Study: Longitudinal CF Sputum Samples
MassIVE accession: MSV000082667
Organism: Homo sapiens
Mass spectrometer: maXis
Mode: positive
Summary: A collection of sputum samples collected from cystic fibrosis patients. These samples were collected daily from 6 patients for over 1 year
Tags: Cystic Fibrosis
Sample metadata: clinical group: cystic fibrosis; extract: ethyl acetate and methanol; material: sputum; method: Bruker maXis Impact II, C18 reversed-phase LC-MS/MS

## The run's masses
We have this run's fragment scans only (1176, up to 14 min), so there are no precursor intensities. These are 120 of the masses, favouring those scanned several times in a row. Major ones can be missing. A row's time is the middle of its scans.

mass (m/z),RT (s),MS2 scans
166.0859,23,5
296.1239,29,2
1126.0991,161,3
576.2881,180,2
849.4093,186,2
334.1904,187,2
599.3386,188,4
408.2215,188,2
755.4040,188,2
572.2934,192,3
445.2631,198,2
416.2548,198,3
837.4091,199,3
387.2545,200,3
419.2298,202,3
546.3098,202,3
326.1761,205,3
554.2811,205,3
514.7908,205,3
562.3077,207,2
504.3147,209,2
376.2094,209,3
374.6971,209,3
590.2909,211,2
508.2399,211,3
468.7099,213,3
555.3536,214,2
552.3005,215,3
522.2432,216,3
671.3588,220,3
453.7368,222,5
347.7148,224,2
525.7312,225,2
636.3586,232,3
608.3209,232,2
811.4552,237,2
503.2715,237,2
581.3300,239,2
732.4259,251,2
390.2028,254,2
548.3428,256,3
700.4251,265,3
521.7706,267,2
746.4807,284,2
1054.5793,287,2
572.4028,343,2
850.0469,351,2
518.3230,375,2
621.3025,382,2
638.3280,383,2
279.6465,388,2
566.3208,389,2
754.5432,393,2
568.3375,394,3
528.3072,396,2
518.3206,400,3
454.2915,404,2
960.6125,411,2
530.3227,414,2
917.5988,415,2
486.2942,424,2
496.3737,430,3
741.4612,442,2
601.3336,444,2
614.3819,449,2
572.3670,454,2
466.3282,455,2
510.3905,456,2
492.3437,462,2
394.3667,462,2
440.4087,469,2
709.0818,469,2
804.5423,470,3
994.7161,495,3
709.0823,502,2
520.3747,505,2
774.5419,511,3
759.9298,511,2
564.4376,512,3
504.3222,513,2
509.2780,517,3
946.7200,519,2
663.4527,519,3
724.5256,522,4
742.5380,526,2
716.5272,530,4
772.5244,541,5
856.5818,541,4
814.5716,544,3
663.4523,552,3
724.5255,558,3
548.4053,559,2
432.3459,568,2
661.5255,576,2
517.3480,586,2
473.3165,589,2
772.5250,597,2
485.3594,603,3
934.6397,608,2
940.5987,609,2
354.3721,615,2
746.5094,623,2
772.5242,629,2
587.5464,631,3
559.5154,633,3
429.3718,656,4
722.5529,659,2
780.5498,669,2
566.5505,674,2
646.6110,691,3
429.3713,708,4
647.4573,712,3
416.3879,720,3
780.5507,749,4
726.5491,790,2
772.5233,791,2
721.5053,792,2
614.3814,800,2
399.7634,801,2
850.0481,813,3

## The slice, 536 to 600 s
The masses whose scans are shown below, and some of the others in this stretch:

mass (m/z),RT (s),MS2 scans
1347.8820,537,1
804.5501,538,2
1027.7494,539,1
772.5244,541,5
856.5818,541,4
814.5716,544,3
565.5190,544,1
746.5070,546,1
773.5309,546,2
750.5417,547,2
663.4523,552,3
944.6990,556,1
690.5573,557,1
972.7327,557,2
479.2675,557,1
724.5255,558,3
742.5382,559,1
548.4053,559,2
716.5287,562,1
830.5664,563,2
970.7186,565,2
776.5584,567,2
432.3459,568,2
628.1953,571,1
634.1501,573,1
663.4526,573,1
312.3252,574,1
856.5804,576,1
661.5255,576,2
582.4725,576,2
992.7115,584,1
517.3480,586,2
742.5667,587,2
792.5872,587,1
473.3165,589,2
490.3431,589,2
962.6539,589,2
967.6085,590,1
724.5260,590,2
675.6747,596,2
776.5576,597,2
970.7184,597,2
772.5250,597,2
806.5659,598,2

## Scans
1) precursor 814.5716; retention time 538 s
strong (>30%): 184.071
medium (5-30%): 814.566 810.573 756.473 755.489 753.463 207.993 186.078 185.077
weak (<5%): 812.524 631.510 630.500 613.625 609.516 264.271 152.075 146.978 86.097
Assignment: Best ion formula, uncertain: C48H81NO7P+. Another ion of the same compound would help confirm this.

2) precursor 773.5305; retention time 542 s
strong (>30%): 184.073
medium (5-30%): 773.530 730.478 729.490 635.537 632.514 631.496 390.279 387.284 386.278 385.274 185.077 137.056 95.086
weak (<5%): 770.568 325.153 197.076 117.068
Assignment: Best ion formula, uncertain: C45H75NO7P+. The selected precursor is its M+1 isotope peak.

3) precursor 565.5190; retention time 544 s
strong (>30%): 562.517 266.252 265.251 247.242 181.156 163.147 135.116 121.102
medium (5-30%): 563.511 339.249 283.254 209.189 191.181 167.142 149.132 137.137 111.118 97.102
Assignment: The ion is C36H69O4+. A better scan would help confirm this.

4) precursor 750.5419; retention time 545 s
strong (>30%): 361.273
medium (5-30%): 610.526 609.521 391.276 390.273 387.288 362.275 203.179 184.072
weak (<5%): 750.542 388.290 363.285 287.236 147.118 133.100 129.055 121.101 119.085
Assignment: Assigned ions: 387.288 C25H39O3+, 361.273 C23H37O3+. The ion is C43H77NO7P+. Class: Glycerophospholipids.

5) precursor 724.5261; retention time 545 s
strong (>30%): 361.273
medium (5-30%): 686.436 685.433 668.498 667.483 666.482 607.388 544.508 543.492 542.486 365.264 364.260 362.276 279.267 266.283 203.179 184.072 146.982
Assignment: Assigned ions: 668.498 C38H71NO6P+, 666.482 C38H69NO6P+, 544.508 C36H66NO2+, 364.260 C18H39NO4P+, 361.273 C23H37O3+, 279.267 C19H35O+. The ion is C41H75NO7P+. Class: Glycerophospholipids.

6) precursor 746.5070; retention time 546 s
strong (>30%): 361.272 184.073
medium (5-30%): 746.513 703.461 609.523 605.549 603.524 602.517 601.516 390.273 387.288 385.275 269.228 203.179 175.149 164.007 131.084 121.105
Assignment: Assigned ions: 605.549 C39H73O4+, 387.288 C25H39O3+, 361.272 C23H37O3+, 164.007 C2H8NNaO4P+. Best ion formula, uncertain: C41H74NNaO7P+.

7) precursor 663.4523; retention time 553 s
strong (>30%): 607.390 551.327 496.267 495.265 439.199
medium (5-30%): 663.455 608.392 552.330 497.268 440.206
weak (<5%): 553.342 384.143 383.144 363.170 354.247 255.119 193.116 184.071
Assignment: The precursor loses C4H8 (butene) to 607.390. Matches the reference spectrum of Tris(2,4-di-tert-butylphenyl)phosphate. Formula C42H63O4P, ion [M+H]+, structure CC(C)(C)c1ccc(OP(=O)(Oc2ccc(C(C)(C)C)cc2C(C)(C)C)Oc2ccc(C(C)(C)C)cc2C(C)(C)C)c(C(C)(C)C)c1.

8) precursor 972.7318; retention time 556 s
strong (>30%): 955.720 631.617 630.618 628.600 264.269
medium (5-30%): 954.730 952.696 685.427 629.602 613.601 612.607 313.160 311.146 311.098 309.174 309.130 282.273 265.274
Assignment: Fragment formulas: 630.618 C42H80NO2+, 628.600 C42H78NO2+, 612.607 C42H78NO+, 264.269 C18H34N+. Likely formula C54H101NO13 ([M+H]+, ion C54H102NO13+). Class: Sphingolipids.

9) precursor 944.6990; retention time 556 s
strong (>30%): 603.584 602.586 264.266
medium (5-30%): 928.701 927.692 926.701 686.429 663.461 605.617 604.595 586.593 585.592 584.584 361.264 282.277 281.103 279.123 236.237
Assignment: Fragments: 602.586 C40H76NO2+, 282.277 C18H36NO+, 236.237 C16H30N+. Likely the lipid Hex2Cer 40:2;O2 (C52H97NO13, [M+H]+).

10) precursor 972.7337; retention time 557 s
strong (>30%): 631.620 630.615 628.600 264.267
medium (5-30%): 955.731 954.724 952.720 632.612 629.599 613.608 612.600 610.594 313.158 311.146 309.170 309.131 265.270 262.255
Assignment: Fragment formulas: 630.615 C42H80NO2+, 628.600 C42H78NO2+, 264.267 C18H34N+. Likely formula C54H101NO13 ([M+H]+, ion C54H102NO13+). Class: Sphingolipids.

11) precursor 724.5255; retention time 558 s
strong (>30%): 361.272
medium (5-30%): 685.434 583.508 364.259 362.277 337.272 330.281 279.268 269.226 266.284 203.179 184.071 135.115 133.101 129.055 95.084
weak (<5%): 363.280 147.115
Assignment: Assigned ions: 361.272 C23H37O3+, 279.268 C19H35O+, 203.179 C15H23+. The ion is C41H75NO7P+. Class: Glycerophospholipids.

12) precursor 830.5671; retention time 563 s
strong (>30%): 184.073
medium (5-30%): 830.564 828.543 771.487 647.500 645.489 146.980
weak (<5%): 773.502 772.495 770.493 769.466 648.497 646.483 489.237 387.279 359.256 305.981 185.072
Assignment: The ion is C46H82NNaO8P+. Class: Glycerophospholipids.

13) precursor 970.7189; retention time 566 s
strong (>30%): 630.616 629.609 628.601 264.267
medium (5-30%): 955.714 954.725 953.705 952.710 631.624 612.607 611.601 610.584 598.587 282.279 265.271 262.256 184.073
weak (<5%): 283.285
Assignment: Fragment formulas: 630.616 C42H80NO2+, 628.601 C42H78NO2+. Likely formula C54H99NO13 ([M+H]+, ion C54H100NO13+). Class: Sphingolipids.

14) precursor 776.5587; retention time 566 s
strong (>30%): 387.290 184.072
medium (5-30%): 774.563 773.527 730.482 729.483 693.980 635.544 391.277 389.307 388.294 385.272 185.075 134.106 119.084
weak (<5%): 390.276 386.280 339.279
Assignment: Fragments: 387.290 C25H39O3+, 385.272 C25H37O3+, 184.072 C5H15NO4P+. The ion is C45H79NO7P+.

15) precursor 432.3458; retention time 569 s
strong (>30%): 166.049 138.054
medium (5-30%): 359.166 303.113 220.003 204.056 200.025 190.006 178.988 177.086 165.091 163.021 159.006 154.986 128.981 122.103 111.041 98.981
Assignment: Fragment formulas: 166.049 C8H8NO3+, 165.091 C10H13O2+, 138.054 C7H8NO2+. The ion is C27H46NO3+.

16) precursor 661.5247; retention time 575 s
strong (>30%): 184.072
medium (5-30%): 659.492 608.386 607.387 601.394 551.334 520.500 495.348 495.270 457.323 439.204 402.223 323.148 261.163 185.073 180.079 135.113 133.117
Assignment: Peaks explained: 261.163 C20H21+, 184.072 C5H15NO4P+. Best ion formula, uncertain: C36H74N2O6P+.

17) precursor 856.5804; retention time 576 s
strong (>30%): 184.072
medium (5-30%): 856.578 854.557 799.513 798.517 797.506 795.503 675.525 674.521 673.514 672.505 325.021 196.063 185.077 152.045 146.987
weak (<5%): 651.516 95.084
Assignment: Fragment formulas: 673.514 C38H74O7P+, 184.072 C5H15NO4P+. A weak lead: PC 42:8;O, C50H84NO9P, [M+H-H2O]+.

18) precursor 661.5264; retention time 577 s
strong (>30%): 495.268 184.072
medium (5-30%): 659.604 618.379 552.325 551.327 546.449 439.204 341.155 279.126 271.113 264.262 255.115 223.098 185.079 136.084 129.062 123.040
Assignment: sphingomyelin; SM 31:1;O2; C36H73N2O6P; [M+H]+.

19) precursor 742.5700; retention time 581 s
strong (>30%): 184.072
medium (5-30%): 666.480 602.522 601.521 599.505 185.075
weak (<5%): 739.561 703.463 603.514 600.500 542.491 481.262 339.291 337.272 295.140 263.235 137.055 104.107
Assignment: Lipid: PC O-34:3 (C42H80NO7P, [M+H]+).

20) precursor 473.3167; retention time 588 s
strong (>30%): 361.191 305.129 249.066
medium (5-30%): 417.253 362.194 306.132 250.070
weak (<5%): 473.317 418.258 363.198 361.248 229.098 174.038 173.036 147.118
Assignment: Fragments: 361.191 C21H30O3P+, 305.129 C17H22O3P+, 249.066 C13H14O3P+. Likely formula C29H45O3P ([M+H]+, ion C29H46O3P+).
Structure candidates for C29H45O3P [M+H]+, most likely first:
  CC(C)(C)c1ccc(OP(C)(=O)Oc2ccc(C(C)(C)C)cc2C(C)(C)C)c(C(C)(C)C)c1 (0.25)
  bis(2,4-ditert-butylphenyl) methyl phosphite, COP(Oc1ccc(C(C)(C)C)cc1C(C)(C)C)Oc1ccc(C(C)(C)C)cc1C(C)(C)C (0.14)
  Cc1cc(C(C)(C)C)c(OP(O)Oc2ccc(C(C)(C)C)cc2C(C)(C)C)c(C(C)(C)C)c1 (0.11)
  something else (0.50)

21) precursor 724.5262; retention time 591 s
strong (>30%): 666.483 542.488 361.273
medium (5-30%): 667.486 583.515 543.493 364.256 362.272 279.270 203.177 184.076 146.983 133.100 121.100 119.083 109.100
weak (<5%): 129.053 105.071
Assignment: Fragment formulas: 666.483 C38H69NO6P+, 361.273 C23H37O3+, 146.983 C4H4O4P+, 133.100 C10H13+, 121.100 C9H13+. The ion is C41H75NO7P+. Class: Glycerophospholipids.

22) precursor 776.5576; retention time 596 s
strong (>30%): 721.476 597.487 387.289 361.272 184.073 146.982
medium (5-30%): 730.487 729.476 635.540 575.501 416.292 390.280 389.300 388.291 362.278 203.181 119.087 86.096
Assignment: Peaks explained: 387.289 C25H39O3+, 361.272 C23H37O3+, 184.073 C5H15NO4P+. The ion is C45H79NO7P+.

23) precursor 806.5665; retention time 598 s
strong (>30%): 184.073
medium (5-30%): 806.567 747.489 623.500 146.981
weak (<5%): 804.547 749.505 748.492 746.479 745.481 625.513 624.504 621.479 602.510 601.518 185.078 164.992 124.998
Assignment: Fragment formulas: 601.518 C39H69O4+, 184.073 C5H15NO4P+. Likely formula C46H80NO8P ([M+H]+, ion C46H81NO8P+). Class: Glycerophospholipids.

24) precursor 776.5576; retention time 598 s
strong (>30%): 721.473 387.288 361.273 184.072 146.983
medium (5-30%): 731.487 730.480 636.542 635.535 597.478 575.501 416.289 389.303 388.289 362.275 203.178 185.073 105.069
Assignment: Fragments: 387.288 C25H39O3+, 361.273 C23H37O3+, 184.072 C5H15NO4P+. The ion is C45H79NO7P+. Class: Glycerophospholipids.

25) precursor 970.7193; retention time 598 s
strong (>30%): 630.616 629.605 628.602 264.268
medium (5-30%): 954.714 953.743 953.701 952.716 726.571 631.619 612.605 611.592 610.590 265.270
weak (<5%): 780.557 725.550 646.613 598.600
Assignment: Fragment formulas: 630.616 C42H80NO2+, 628.602 C42H78NO2+, 610.590 C42H76NO+, 264.268 C18H34N+. Likely formula C54H99NO13 ([M+H]+, ion C54H100NO13+). Class: Sphingolipids.

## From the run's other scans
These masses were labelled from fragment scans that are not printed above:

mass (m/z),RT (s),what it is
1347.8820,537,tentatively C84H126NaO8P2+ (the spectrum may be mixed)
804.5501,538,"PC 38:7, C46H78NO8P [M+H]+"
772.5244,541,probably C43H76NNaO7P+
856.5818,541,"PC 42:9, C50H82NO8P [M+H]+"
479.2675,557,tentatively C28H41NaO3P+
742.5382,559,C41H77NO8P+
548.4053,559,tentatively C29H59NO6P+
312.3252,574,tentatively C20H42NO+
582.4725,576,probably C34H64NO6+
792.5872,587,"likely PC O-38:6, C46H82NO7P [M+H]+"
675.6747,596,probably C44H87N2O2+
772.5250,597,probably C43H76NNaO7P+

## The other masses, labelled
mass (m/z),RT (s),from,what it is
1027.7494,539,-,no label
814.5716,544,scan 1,tentatively C48H81NO7P+
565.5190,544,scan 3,probably C36H69O4+
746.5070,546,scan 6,tentatively C41H74NNaO7P+
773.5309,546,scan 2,perhaps an isotope peak of C45H75NO7P+
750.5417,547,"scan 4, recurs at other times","C43H77NO7P+ (perhaps background, or a peak's tail)"
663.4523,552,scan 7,"putatively Tris(2,4-di-tert-butylphenyl)phosphate, C42H63O4P [M+H]+, usually a lab contaminant"
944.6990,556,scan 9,"likely Hex2Cer 40:2;O2, C52H97NO13 [M+H]+"
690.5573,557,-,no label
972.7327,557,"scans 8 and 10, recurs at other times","probably C54H101NO13 [M+H]+ (perhaps background, or a peak's tail)"
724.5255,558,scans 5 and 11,C41H75NO7P+
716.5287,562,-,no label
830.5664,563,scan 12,C46H82NNaO8P+
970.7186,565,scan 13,probably C54H99NO13 [M+H]+
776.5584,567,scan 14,C45H79NO7P+
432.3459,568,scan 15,C27H46NO3+
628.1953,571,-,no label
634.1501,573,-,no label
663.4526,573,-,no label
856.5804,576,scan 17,"tentatively PC 42:8;O, C50H84NO9P [M+H-H2O]+"
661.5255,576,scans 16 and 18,"SM 31:1;O2, C36H73N2O6P [M+H]+"
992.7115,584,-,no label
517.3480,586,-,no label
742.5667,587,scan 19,"PC O-34:3, C42H80NO7P [M+H]+"
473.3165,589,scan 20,probably C29H45O3P [M+H]+
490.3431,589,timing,probably [M+NH4]+ of the molecule that gives 473.3165 (C29H45O3P)
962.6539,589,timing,probably [2M+NH4]+ of the molecule that gives 473.3165 (C29H45O3P)
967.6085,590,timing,probably [2M+Na]+ of the molecule that gives 473.3165 (C29H45O3P)
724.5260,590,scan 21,C41H75NO7P+
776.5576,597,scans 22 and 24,C45H79NO7P+
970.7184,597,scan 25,probably C54H99NO13 [M+H]+
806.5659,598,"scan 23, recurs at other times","probably C46H80NO8P [M+H]+ (perhaps background, or a peak's tail)"

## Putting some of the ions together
- At 589 s, 4 masses probably come from one molecule, C29H45O3P: 473.3165 [M+H]+, 490.3431 [M+NH4]+, 967.6085 [2M+Na]+ and 962.6539 [2M+NH4]+.